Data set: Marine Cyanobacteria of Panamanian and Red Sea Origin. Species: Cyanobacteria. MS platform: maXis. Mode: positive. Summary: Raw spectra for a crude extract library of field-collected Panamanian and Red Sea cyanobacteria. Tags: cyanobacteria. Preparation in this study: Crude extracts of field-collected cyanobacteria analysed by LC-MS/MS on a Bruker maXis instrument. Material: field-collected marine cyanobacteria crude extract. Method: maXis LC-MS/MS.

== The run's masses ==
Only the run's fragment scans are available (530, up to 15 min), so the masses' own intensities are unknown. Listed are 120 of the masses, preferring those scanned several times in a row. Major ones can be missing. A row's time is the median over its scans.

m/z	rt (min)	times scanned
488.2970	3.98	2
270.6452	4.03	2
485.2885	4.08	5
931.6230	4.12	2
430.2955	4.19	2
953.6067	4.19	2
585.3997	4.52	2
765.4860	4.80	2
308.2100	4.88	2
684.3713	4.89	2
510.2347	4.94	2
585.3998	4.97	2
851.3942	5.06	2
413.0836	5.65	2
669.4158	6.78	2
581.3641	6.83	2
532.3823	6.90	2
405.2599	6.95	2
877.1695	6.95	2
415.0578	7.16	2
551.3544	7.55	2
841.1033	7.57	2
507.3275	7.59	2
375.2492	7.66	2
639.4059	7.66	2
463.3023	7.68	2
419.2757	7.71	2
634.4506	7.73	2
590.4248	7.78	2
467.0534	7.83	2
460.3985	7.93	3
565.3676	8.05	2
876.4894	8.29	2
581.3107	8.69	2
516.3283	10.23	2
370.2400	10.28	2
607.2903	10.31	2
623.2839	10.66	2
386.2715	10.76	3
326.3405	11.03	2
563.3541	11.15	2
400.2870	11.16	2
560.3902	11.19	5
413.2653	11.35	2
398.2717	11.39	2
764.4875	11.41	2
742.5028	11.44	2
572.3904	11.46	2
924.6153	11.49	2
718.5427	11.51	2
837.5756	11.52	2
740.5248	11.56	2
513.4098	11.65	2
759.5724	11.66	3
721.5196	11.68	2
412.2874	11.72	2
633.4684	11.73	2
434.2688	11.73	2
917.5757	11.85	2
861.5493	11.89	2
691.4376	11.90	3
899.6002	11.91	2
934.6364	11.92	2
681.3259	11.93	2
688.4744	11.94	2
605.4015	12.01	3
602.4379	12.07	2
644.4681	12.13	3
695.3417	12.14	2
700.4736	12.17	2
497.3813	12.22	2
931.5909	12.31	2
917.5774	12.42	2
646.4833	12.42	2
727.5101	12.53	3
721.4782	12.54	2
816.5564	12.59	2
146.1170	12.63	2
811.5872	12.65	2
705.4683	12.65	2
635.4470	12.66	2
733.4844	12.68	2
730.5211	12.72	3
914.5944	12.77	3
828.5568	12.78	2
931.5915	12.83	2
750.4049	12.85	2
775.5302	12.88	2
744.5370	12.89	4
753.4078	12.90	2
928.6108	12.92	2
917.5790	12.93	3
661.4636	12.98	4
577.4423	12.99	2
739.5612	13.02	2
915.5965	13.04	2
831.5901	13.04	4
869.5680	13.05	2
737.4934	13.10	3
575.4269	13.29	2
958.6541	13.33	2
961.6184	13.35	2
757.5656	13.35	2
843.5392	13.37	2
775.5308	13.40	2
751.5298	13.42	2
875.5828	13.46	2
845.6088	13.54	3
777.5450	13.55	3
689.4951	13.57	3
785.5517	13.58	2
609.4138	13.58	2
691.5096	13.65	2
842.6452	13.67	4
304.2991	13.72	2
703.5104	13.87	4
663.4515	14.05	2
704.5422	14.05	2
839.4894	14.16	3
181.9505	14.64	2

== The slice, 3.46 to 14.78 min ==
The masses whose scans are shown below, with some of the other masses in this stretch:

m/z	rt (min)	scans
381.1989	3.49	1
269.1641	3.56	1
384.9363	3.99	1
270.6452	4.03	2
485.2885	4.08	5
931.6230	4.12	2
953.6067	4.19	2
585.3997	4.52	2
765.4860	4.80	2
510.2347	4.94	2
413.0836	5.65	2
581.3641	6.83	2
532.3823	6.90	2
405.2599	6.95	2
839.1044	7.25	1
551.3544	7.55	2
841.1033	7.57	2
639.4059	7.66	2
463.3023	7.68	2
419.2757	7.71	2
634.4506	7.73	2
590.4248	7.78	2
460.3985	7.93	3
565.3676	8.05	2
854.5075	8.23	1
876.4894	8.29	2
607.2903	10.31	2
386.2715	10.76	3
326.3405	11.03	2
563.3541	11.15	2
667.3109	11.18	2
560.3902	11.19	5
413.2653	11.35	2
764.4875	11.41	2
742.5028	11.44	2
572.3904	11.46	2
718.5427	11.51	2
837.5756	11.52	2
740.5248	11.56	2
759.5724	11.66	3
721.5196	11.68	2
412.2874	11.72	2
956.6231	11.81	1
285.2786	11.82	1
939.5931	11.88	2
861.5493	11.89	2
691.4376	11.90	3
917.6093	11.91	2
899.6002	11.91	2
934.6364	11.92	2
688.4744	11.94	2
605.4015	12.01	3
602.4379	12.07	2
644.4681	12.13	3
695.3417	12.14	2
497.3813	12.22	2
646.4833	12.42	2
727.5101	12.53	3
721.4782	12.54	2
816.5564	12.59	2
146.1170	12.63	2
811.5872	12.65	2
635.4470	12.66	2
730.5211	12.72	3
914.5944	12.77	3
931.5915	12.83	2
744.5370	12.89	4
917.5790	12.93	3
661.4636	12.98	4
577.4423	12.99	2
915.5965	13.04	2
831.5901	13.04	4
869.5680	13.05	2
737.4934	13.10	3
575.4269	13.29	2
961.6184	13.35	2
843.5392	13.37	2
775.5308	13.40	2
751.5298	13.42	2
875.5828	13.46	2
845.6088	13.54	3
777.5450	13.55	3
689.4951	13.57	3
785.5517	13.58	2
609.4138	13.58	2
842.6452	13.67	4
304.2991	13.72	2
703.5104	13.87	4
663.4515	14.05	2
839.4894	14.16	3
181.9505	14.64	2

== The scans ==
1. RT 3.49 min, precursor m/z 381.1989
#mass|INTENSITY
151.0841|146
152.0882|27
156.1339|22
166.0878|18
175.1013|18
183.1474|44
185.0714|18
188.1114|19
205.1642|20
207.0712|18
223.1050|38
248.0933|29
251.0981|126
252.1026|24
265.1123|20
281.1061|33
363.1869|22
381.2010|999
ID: Tentative composition C17H30N2NaO6+. Confidence 0.56.
Peak assignments:
m/z 363.1869 C17H28N2NaO5+ (H2O lost)
m/z 251.0981 C10H16N2NaO4+ (C7H14O2 lost)
m/z 223.1050 C9H16N2NaO3+ (C8H14O3 lost)
m/z 185.0714 C11H9N2O+
m/z 166.0878 C9H12NO2+
m/z 151.0841 C6H12N2NaO+
Ranked candidates for C17H30N2O6 [M+Na]+:
Bengamide E, COC(C(=O)NC1CCCCNC1=O)C(O)C(O)C(O)C=CC(C)C: 0.39
not listed: 0.61

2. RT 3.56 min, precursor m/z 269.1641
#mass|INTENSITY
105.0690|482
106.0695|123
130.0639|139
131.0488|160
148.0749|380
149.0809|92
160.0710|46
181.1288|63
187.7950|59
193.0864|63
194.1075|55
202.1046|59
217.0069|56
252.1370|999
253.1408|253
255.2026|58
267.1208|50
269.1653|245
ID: [M+H]+ of C17H20N2O, probably 2-(2-aminoethyl)-N-(2-phenylethyl)benzamide, NCCc1ccccc1C(=O)NCCc1ccccc1. Confidence 0.70. Class: Benzene and substituted derivatives.
Peak assignments:
m/z 269.1653 C17H21N2O+ (precursor)
m/z 252.1370 C17H18NO+ (NH3 lost)
m/z 148.0749 C9H10NO+ (C8H11N lost)
m/z 131.0488 C9H7O+ (C8H14N2 lost)
m/z 130.0639 C9H8N+ (C8H13NO lost)
m/z 105.0690 C8H9+ (piece *CCc1ccccc1)
Ranked candidates for C17H20N2O [M+H]+:
2-(2-aminoethyl)-N-(2-phenylethyl)benzamide, NCCc1ccccc1C(=O)NCCc1ccccc1: 0.70
not listed: 0.30

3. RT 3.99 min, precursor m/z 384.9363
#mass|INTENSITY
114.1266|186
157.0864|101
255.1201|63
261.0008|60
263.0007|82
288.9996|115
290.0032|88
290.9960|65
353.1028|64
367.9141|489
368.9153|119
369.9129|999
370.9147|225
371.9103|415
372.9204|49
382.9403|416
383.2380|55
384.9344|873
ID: Reads as inorganic or metal-containing ion. Confidence 0.80.

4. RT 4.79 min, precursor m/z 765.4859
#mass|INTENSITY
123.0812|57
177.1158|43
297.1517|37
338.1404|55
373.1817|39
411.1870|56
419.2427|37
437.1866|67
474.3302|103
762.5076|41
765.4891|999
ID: Tentative composition C40H66N6NaO7+. This ion alone may not settle the call. Confidence 0.67.
Peak assignments:
m/z 765.4891 C40H66N6NaO7+ (precursor)
m/z 123.0812 C8H11O+

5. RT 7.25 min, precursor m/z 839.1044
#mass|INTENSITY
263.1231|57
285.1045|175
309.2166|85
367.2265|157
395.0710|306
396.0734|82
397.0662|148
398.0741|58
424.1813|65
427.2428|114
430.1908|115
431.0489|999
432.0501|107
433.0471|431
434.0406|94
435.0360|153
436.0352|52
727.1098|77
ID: Tentative composition C34H46Cl6N4NaO2S2+.

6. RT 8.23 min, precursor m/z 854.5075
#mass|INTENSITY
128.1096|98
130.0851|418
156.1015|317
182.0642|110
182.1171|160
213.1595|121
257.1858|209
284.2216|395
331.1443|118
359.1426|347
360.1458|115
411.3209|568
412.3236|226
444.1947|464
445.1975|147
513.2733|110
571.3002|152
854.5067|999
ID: Tentatively Apratoxin H, CCC(C)C1C(=O)N2CCCCC2C(=O)OC(C(C)(C)C)CC(C)CC(O)C(C)C2=NC(C=C(C)C(=O)NC(Cc3ccc(OC)cc3)C(=O)N(C)C(C)C(=O)N1C)CS2 or a related isomer (C46H71N5O8S, [M+H]+). Confidence 0.68. Class: Peptidomimetics.
Peak assignments:
m/z 854.5067 C46H72N5O8S+ (precursor)
m/z 284.2216 C16H30NO3+
m/z 257.1858 C13H25N2O3+
m/z 213.1595 C11H21N2O2+
m/z 182.1171 C10H16NO2+
m/z 156.1015 C8H14NO2+

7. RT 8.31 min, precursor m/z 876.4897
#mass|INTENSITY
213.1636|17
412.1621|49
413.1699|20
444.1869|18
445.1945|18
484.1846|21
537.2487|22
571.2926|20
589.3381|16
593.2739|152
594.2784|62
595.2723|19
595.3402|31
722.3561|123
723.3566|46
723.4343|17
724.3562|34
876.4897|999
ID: Elutes with scan 6, and together they fit one molecule, C46H71N5O8S, as [M+H]+ there and [M+Na]+ here. Tentatively Apratoxin H, CCC(C)C1C(=O)N2CCCCC2C(=O)OC(C(C)(C)C)CC(C)CC(O)C(C)C2=NC(C=C(C)C(=O)NC(Cc3ccc(OC)cc3)C(=O)N(C)C(C)C(=O)N1C)CS2 or a related isomer (C46H71N5O8S, [M+Na]+). Confidence 0.60. Class: Peptidomimetics. This ion alone may not settle the call.

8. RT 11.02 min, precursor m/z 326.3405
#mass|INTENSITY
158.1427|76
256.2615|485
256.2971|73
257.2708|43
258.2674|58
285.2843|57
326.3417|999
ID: Likely formula C21H43NO ([M+H]+, ion C21H44NO+). Confidence 0.94. Class: Fatty Acyls.
Peak assignments:
m/z 326.3417 C21H44NO+ (precursor)
m/z 256.2971 C17H38N+ (C4H6O lost)
m/z 256.2615 C16H34NO+ (C5H10 lost)
Ranked candidates for C21H43NO [M+H]+:
amylamine-C16:0, CCCCCCCCCCCCCCCC(=O)NCCCCC: 0.16
N-(3-methylbutyl)hexadecanamide, CCCCCCCCCCCCCCCC(=O)NCCC(C)C: 0.10
CCCCCCCCCCCCCCCC(=O)NCC(C)CC (in silico): 0.06
not listed: 0.68

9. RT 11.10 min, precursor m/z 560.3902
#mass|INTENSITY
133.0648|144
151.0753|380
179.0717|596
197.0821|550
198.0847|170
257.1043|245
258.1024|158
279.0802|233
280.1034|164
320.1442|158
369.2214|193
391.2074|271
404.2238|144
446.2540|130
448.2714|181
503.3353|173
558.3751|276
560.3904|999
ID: Tentative composition C31H55NNaO6+. Confidence 0.59.
Peak assignments:
m/z 560.3904 C31H55NNaO6+ (precursor)
m/z 503.3353 C28H48NaO6+ (C3H7N lost)
m/z 448.2714 C23H39NNaO6+ (C8H16 lost)
m/z 446.2540 C23H37NNaO6+ (C8H18 lost)
m/z 391.2074 C20H32NaO6+ (C11H23N lost)
m/z 369.2214 C18H34NaO6+ (C13H21N lost)
m/z 320.1442 C15H23NNaO5+
m/z 197.0821 C10H13O4+
m/z 179.0717 C10H11O3+
m/z 151.0753 C9H11O2+
m/z 133.0648 C9H9O+

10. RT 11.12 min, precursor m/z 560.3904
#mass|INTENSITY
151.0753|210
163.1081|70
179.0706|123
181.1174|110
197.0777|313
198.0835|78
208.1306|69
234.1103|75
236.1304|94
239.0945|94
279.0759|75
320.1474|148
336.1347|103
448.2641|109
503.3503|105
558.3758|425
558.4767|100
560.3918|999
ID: Tentative composition C31H55NNaO6+. Confidence 0.59.
Peak assignments:
m/z 560.3918 C31H55NNaO6+ (precursor)
m/z 448.2641 C23H39NNaO6+ (C8H16 lost)
m/z 320.1474 C15H23NNaO5+
m/z 236.1304 C13H18NO3+
m/z 208.1306 C10H19NNaO2+
m/z 197.0777 C8H14NaO4+
m/z 179.0706 C10H11O3+
m/z 163.1081 C9H16NaO+
m/z 151.0753 C9H11O2+

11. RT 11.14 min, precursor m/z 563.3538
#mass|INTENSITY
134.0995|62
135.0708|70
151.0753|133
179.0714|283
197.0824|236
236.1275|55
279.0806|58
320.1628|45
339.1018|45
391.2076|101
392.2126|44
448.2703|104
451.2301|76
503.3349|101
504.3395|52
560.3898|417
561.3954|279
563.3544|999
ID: Tentative composition C30H52NaO8+. Confidence 0.63.
Peak assignments:
m/z 563.3544 C30H52NaO8+ (precursor)
m/z 503.3349 C28H48NaO6+ (C2H4O2 lost)
m/z 451.2301 C22H36NaO8+ (C8H16 lost)
m/z 391.2076 C20H32NaO6+ (C10H20O2 lost)
m/z 339.1018 C14H20NaO8+
m/z 197.0824 C10H13O4+
m/z 179.0714 C10H11O3+
m/z 151.0753 C9H11O2+

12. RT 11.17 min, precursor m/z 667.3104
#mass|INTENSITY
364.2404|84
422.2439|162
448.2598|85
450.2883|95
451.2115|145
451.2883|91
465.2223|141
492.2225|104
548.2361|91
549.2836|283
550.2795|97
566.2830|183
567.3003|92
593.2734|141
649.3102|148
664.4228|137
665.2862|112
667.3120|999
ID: Likely formula C38H42N4O7 ([M+H]+, ion C38H43N4O7+). A better scan would help confirm this. Confidence 0.87.
Peak assignments:
m/z 667.3120 C38H43N4O7+ (precursor)
m/z 593.2734 C35H37N4O5+ (C3H6O2 lost)
m/z 550.2795 C32H40NO7+ (C6H3N3 lost)
Ranked candidates for C38H42N4O7 [M+H]+:
C=Cc1c(C)c2cc3nc(c4c5nc(cc6[nH]c(cc1[nH]2)c(C)c6CC)C(C)=C5C(=O)OC4(O)C(=O)OCC)C(CCC(=O)OCC)C3C: 0.36
COC(=O)CCC1=C(C)C2=NC1=CC1=NC(=Cc3[nH]c(c(=C(C)O)c3C)=CC3=NC(=C2)C(CCC(=O)OC)=C3C)C(C)=C1CCC(=O)OC: 0.05
CCOC(=O)CC(O)=c1c(C)c2[nH]c1=CC1=NC(=CC3=NC(=CC4=NC(=C2)C(C)=C4CCC(=O)OC)C(CCC(=O)OC)=C3C)C(C)=C1C: 0.03
not listed: 0.56

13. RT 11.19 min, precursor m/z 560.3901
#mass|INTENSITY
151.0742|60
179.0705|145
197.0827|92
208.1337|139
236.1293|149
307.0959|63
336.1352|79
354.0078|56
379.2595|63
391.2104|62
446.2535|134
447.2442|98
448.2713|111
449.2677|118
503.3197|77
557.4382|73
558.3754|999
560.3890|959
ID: Tentative composition C31H55NNaO6+. A better scan would help confirm this.

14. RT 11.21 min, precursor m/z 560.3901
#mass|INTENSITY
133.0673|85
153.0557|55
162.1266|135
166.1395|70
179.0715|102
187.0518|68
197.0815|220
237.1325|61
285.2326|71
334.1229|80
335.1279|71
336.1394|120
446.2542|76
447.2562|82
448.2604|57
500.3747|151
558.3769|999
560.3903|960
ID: Tentative composition C31H55NNaO6+. A better scan would help confirm this.

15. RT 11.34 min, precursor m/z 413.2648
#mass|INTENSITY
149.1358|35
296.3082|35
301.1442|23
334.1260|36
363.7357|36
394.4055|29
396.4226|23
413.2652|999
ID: Tentative composition C24H38NaO4+. A better scan would help confirm this.

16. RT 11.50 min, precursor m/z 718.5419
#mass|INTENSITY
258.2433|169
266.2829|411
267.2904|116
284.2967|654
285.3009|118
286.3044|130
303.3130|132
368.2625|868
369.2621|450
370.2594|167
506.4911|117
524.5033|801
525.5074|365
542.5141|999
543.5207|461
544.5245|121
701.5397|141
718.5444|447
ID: Likely CCCCCCCCCCCCCCCC(O)C(COC1OC(C(=O)O)C(O)C(O)C1O)NC(=O)C(O)CCCCCCCCCCCCC or a close isomer (C39H75NO10, [M+H]+). Confidence 0.71. Class: Sphingolipids.
Peak assignments:
m/z 718.5444 C39H76NO10+ (precursor)
m/z 542.5141 C33H68NO4+ (C6H8O6 lost)
m/z 524.5033 C33H66NO3+ (C6H10O7 lost)
m/z 506.4911 C33H64NO2+
m/z 370.2594 C20H36NO5+
m/z 284.2967 C18H38NO+
m/z 266.2829 C18H36N+
m/z 258.2433 C15H32NO2+

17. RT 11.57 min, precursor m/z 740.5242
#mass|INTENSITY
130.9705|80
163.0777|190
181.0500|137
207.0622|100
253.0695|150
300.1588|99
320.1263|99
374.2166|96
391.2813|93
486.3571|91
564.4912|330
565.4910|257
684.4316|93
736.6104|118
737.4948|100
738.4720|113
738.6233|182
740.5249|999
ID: Comes out with scan 16, and the two masses fit one molecule, C39H75NO10, as [M+H]+ there and [M+Na]+ here. Without that clue: Tentative composition C39H76NNaO8P+. This ion alone may not settle the call. Confidence 0.69.
Peak assignments:
m/z 740.5249 C39H76NNaO8P+ (precursor)
m/z 207.0622 C9H12NaO4+
m/z 181.0500 C9H9O4+

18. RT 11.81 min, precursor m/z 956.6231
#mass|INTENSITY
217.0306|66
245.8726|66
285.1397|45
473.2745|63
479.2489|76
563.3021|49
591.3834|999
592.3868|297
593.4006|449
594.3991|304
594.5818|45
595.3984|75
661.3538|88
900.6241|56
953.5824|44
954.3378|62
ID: Tentative composition C56H87NNaO10+. This ion alone may not settle the call. Confidence 0.51.
Peak assignments:
m/z 900.6241 C54H87NNaO8+ (C2O2 lost)
m/z 594.5818 C38H76NO3+

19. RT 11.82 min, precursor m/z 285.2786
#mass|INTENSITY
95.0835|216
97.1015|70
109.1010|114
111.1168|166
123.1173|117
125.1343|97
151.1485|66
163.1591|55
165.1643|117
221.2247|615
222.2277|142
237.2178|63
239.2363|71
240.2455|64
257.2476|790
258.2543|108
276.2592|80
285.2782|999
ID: Tentative composition C18H37O2+. Confidence 0.90.
Peak assignments:
m/z 285.2782 C18H37O2+ (precursor)
m/z 257.2476 C16H33O2+ (C2H4 lost)
m/z 239.2363 C16H31O+ (C2H6O lost)
m/z 221.2247 C16H29+
m/z 151.1485 C11H19+
m/z 125.1343 C9H17+ (C9H20O2 lost)
m/z 123.1173 C9H15+
m/z 111.1168 C8H15+ (C10H22O2 lost)
m/z 109.1010 C8H13+
m/z 97.1015 C7H13+ (C11H24O2 lost)

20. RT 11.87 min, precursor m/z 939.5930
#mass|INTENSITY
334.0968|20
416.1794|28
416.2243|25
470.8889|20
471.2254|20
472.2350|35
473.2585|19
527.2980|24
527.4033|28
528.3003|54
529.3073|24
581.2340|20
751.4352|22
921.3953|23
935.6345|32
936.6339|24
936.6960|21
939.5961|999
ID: Tentatively CC(C)(C)c1cc(CCC(=O)OCC(CO)(COC(=O)CCc2cc(C(C)(C)C)c(O)c(C(C)(C)C)c2)COC(=O)CCc2cc(C(C)(C)C)c(O)c(C(C)(C)C)c2)cc(C(C)(C)C)c1O or a related isomer (C56H84O10, [M+Na]+). A better scan would help confirm this. Confidence 0.51.
Peak assignments:
m/z 939.5961 C56H84NaO10+ (precursor)
m/z 527.4033 C32H56NaO4+
m/z 473.2585 C27H37O7+
Ranked candidates for C56H84O10 [M+Na]+:
CC(C)(C)c1cc(CCC(=O)OCC(CO)(COC(=O)CCc2cc(C(C)(C)C)c(O)c(C(C)(C)C)c2)COC(=O)CCc2cc(C(C)(C)C)c(O)c(C(C)(C)C)c2)cc(C(C)(C)C)c1O: 0.31
COCC(COC(=O)CCc1cc(C(C)C)c(O)c(C(C)(C)C)c1)(COC(=O)CCc1cc(C(C)(C)C)c(O)c(C(C)(C)C)c1)COC(=O)CCc1cc(C(C)(C)C)c(O)c(C(C)(C)C)c1: 0.05
not listed: 0.64

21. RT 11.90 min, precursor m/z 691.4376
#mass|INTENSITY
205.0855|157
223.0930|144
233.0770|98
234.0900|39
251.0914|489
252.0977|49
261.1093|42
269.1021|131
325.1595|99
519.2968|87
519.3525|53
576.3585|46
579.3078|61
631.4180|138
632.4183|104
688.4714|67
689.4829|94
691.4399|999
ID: Tentative composition C37H64NaO10+. Confidence 0.59.
Peak assignments:
m/z 691.4399 C37H64NaO10+ (precursor)
m/z 631.4180 C35H60NaO8+ (C2H4O2 lost)
m/z 579.3078 C29H48NaO10+ (C8H16 lost)
m/z 519.2968 C27H44NaO8+ (C10H20O2 lost)
m/z 233.0770 C11H14NaO4+
m/z 223.0930 C10H16NaO4+

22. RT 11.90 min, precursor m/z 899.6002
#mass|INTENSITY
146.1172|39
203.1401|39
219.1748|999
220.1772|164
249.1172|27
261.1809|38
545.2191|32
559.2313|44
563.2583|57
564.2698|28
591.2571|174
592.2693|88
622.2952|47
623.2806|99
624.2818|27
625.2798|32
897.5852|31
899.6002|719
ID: Tentative composition C56H83O9+. This ion alone may not settle the call. Confidence 0.58.
Peak assignments:
m/z 899.6002 C56H83O9+ (precursor)
m/z 591.2571 C34H39O9+
m/z 563.2583 C33H39O8+
m/z 559.2313 C33H35O8+
m/z 219.1748 C15H23O+

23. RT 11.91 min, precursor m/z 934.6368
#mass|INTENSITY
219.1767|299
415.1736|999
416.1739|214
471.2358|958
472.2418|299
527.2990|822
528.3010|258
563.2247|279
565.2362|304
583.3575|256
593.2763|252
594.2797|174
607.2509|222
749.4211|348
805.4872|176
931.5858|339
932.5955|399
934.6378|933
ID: Appears at about the same time as scan 20, and the two masses fit one molecule, C56H84O10, as [M+Na]+ there and [M+NH4]+ here. That would make the ion C56H88NO10+.
Peak assignments:
m/z 934.6378 C56H88NO10+ (precursor)
m/z 805.4872 C48H69O10+ (C8H19N lost)
m/z 749.4211 C44H61O10+ (C12H27N lost)
m/z 593.2763 C34H41O9+
m/z 583.3575 C35H51O7+
m/z 527.2990 C31H43O7+
m/z 416.1739 C22H26NO7+
m/z 219.1767 C15H23O+

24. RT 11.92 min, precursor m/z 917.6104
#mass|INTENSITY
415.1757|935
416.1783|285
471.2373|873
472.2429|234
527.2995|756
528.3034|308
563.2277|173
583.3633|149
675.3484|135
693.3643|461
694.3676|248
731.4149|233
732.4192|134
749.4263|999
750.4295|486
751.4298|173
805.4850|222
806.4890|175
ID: Elutes with scan 20, and together they fit one molecule, C56H84O10, as [M+Na]+ there and [M+H]+ here. That would make the ion C56H85O10+.
Peak assignments:
m/z 805.4850 C48H69O10+ (C8H16 lost)
m/z 749.4263 C44H61O10+ (C12H24 lost)
m/z 731.4149 C44H59O9+ (C12H26O lost)
m/z 693.3643 C40H53O10+
m/z 675.3484 C40H51O9+
m/z 583.3633 C35H51O7+
m/z 563.2277 C32H35O9+
m/z 527.2995 C31H43O7+
m/z 415.1757 C23H27O7+

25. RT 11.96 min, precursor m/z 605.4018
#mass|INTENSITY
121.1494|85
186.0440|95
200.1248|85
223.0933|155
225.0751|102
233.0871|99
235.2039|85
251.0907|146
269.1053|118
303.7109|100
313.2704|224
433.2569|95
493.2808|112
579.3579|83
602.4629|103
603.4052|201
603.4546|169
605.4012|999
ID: Tentative composition C33H58NaO8+. A better scan would help confirm this.

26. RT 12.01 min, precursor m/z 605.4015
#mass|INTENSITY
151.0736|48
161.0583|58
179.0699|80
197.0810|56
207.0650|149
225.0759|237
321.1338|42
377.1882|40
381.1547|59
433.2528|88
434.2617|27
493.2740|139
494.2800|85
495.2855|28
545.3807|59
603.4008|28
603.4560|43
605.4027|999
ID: Likely formula C33H58O8 ([M+Na]+, ion C33H58NaO8+). Confidence 0.78.
Peak assignments:
m/z 605.4027 C33H58NaO8+ (precursor)
m/z 545.3807 C31H54NaO6+ (C2H4O2 lost)
m/z 493.2740 C25H42NaO8+ (C8H16 lost)
m/z 433.2528 C23H38NaO6+ (C10H20O2 lost)
m/z 381.1547 C17H26NaO8+
m/z 197.0810 C10H13O4+

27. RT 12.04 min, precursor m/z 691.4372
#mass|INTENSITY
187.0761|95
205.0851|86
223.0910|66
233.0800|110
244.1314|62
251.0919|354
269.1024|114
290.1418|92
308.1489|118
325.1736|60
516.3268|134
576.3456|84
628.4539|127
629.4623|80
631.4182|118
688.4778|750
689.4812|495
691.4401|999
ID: Tentative composition C37H64NaO10+.

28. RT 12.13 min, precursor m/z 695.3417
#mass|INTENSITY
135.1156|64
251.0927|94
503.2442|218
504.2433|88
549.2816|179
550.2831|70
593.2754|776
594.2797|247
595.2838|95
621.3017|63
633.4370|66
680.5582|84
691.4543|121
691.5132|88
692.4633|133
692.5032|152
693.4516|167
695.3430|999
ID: Tentative composition C40H47N4O7+. A better scan would help confirm this. Confidence 0.69.
Peak assignments:
m/z 695.3430 C40H47N4O7+ (precursor)
m/z 593.2754 C35H37N4O5+ (C5H10O2 lost)
m/z 135.1156 C10H15+

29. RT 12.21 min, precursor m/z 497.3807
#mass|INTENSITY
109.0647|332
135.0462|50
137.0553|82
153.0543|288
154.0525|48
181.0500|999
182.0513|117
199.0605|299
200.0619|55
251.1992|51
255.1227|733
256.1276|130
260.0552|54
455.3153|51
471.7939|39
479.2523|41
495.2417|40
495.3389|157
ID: Likely formula C29H52O6 ([M+H]+, ion C29H53O6+). A better scan would help confirm this. Confidence 0.76.
Peak assignments:
m/z 255.1227 C13H19O5+
m/z 251.1992 C16H27O2+
m/z 199.0605 C9H11O5+
m/z 181.0500 C9H9O4+
m/z 153.0543 C8H9O3+
m/z 109.0647 C7H9O+

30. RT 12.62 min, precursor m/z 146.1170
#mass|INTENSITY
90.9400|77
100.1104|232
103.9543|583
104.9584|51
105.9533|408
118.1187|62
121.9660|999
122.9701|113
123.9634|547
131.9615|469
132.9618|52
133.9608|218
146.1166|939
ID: Reads as inorganic or metal-containing ion. Confidence 0.80.

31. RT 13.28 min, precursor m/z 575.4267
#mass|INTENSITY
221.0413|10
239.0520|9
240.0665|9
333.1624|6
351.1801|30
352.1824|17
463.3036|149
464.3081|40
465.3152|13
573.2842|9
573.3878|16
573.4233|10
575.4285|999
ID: Tentative composition C33H60NaO6+. A better scan would help confirm this. Confidence 0.68.
Peak assignments:
m/z 575.4285 C33H60NaO6+ (precursor)
m/z 465.3152 C25H46NaO6+ (C8H14 lost)
m/z 463.3036 C25H44NaO6+ (C8H16 lost)
m/z 351.1801 C17H28NaO6+
m/z 221.0413 C9H10NaO5+

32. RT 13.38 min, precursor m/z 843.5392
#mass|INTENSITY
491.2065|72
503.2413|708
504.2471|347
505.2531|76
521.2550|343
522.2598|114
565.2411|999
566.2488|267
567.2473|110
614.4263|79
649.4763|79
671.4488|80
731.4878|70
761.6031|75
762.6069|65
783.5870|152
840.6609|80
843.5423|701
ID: Likely formula C53H70N4O5 ([M+H]+, ion C53H71N4O5+). Confidence 0.71. Class: Tetrapyrroles and derivatives. A better scan would help confirm this.
Peak assignments:
m/z 843.5423 C53H71N4O5+ (precursor)
m/z 565.2411 C33H33N4O5+
m/z 521.2550 C32H33N4O3+
m/z 503.2413 C32H31N4O2+
m/z 491.2065 C30H27N4O3+
Ranked candidates for C53H70N4O5 [M+H]+:
Aristophyll-C, C=Cc1c(C)c2cc3nc(c4c5[nH]c(cc6nc(cc1[nH]2)C(C)=C6CC)c(C)c5C(=O)OC4=O)C(CCC(=O)OCC=C(C)CCCC(C)CCCC(C)CCCC(C)C)C3C: 0.25
C=CC1=C(C)c2cc3[nH]c(c4c5[nH]c(cc6nc(cc1n2)C(C)=C6CC)c(C)c5C(=O)OC4=O)C(CCC(=O)OCC(C)=CCCC(C)CCCC(C)CCCC(C)CC)C3C: 0.03
not listed: 0.72

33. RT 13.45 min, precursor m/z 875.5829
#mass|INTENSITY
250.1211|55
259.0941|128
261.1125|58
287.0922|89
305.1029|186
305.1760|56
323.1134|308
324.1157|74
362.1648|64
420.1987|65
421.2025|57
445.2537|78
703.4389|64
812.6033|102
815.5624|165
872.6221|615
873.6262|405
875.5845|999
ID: Tentative composition C48H84NaO12+. Confidence 0.57.
Peak assignments:
m/z 875.5845 C48H84NaO12+ (precursor)
m/z 815.5624 C46H80NaO10+ (C2H4O2 lost)
m/z 703.4389 C38H64NaO10+ (C10H20O2 lost)

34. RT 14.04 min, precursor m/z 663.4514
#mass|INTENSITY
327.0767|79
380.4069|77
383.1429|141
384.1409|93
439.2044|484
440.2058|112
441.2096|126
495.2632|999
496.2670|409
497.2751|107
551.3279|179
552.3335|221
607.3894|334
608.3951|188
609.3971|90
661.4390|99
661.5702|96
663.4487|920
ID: [M+H]+ of C42H63O4P, probably Tris(2,4-di-tert-butylphenyl)phosphate, CC(C)(C)c1ccc(OP(=O)(Oc2ccc(C(C)(C)C)cc2C(C)(C)C)Oc2ccc(C(C)(C)C)cc2C(C)(C)C)c(C(C)(C)C)c1. Confidence 0.74. Class: Organic phosphoric acids and derivatives.
Peak assignments:
m/z 663.4487 C42H64O4P+ (precursor)
m/z 607.3894 C38H56O4P+ (C4H8 lost)
m/z 551.3279 C34H48O4P+ (C8H16 lost)
m/z 495.2632 C30H40O4P+ (C12H24 lost)
m/z 439.2044 C26H32O4P+
m/z 383.1429 C22H24O4P+
Ranked candidates for C42H63O4P [M+H]+:
Tris(2,4-di-tert-butylphenyl)phosphate, CC(C)(C)c1ccc(OP(=O)(Oc2ccc(C(C)(C)C)cc2C(C)(C)C)Oc2ccc(C(C)(C)C)cc2C(C)(C)C)c(C(C)(C)C)c1: 0.74
not listed: 0.26

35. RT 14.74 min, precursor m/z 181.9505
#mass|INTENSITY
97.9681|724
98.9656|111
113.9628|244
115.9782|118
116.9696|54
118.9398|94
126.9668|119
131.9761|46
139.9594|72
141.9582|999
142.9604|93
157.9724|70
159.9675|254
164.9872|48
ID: Reads as inorganic or metal-containing ion. Confidence 0.80.

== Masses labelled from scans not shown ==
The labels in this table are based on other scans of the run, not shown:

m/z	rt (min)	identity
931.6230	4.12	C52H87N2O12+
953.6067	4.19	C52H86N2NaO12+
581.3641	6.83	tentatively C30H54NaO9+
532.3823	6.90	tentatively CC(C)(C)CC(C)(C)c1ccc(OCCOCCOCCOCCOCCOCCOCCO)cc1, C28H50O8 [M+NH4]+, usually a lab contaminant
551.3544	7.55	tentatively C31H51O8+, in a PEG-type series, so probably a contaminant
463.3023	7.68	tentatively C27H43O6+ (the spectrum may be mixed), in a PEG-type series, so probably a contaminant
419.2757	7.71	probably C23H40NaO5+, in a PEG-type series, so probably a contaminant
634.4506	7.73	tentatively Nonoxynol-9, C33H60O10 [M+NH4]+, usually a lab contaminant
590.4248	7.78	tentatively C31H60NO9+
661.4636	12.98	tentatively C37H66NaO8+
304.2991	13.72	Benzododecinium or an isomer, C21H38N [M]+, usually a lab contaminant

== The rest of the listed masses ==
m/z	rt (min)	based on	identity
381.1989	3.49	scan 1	tentatively C17H30N2NaO6+
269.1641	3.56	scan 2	likely 2-(2-aminoethyl)-N-(2-phenylethyl)benzamide, C17H20N2O [M+H]+
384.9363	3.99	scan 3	probably an inorganic or metal-containing ion
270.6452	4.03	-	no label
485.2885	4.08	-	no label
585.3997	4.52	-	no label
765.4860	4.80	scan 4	tentatively C40H66N6NaO7+
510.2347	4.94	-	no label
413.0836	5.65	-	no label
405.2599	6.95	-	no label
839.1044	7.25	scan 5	tentatively C34H46Cl6N4NaO2S2+
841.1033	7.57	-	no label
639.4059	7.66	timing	probably [M+Na]+ of the molecule that gives 634.4506 (tentatively Nonoxynol-9), usually a lab contaminant
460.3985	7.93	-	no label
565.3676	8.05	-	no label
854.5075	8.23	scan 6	tentatively Apratoxin H or an isomer, C46H71N5O8S [M+H]+
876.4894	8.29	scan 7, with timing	probably [M+Na]+ of the molecule that gives 854.5075 (tentatively Apratoxin H or an isomer)
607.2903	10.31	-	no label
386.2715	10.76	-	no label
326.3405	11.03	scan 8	probably C21H43NO [M+H]+
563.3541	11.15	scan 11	tentatively C30H52NaO8+
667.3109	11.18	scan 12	probably C38H42N4O7 [M+H]+
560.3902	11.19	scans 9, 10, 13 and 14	tentatively C31H55NNaO6+
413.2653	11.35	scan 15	tentatively C24H38NaO4+
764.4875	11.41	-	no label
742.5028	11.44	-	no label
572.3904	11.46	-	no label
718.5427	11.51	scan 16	likely CCCCCCCCCCCCCCCC(O)C(COC1OC(C(=O)O)C(O)C(O)C1O)NC(=O)C(O)CCCCCCCCCCCCC or an isomer, C39H75NO10 [M+H]+
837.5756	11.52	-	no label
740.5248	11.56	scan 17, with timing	tentatively C39H76NNaO8P+, though it may just be [M+Na]+ of the molecule that gives 718.5427 (C39H75NO10)
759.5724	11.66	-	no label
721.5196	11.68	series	likely an ethoxylated polymer, in a series 44.026 Da apart in neutral mass
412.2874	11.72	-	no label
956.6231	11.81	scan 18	tentatively C56H87NNaO10+
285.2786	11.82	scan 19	tentatively C18H37O2+
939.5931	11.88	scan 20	tentatively CC(C)(C)c1cc(CCC(=O)OCC(CO)(COC(=O)CCc2cc(C(C)(C)C)c(O)c(C(C)(C)C)c2)COC(=O)CCc2cc(C(C)(C)C)c(O)c(C(C)(C)C)c2)cc(C(C)(C)C)c1O or an isomer, C56H84O10 [M+Na]+, usually a lab contaminant
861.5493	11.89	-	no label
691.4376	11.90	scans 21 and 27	tentatively C37H64NaO10+
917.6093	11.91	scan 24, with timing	probably [M+H]+ of the molecule that gives 939.5931 (C56H84O10), usually a lab contaminant
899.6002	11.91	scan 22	tentatively C56H83O9+
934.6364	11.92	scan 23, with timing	probably [M+NH4]+ of the molecule that gives 939.5931 (C56H84O10), usually a lab contaminant
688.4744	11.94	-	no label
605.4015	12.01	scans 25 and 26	probably C33H58O8 [M+Na]+
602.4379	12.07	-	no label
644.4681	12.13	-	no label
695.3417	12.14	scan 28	tentatively C40H47N4O7+
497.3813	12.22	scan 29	probably C29H52O6 [M+H]+
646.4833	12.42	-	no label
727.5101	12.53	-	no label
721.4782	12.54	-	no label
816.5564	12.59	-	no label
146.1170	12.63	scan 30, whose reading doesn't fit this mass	no label
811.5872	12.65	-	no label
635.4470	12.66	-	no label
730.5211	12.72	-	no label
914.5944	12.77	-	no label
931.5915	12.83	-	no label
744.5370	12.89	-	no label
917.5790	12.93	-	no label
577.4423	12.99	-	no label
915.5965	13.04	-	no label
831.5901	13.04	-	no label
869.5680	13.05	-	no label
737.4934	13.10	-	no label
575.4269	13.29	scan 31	tentatively C33H60NaO6+
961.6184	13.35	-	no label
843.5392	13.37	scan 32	probably C53H70N4O5 [M+H]+
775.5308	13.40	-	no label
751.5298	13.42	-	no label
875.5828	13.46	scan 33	tentatively C48H84NaO12+
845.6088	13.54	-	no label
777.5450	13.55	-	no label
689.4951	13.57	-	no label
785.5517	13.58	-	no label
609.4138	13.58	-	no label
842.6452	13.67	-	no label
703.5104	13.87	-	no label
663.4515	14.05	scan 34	likely Tris(2,4-di-tert-butylphenyl)phosphate, C42H63O4P [M+H]+, usually a lab contaminant
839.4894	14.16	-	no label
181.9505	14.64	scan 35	probably an inorganic or metal-containing ion

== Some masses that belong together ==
- At 7.73 min, 2 masses probably come from one molecule, tentatively Nonoxynol-9 (C33H60O10), usually a lab contaminant: 634.4506 [M+NH4]+ and 639.4059 [M+Na]+.
- At 8.23 min, 2 masses probably come from one molecule, tentatively Apratoxin H or an isomer (C46H71N5O8S): 854.5075 [M+H]+ and 876.4894 [M+Na]+.
- At 11.88 min, 3 masses probably come from one molecule, tentatively CC(C)(C)c1cc(CCC(=O)OCC(CO)(COC(=O)CCc2cc(C(C)(C)C)c(O)c(C(C)(C)C)c2)COC(=O)CCc2cc(C(C)(C)C)c(O)c(C(C)(C)C)c2)cc(C(C)(C)C)c1O or an isomer (C56H84O10), usually a lab contaminant: 939.5931 [M+Na]+, 917.6093 [M+H]+ and 934.6364 [M+NH4]+.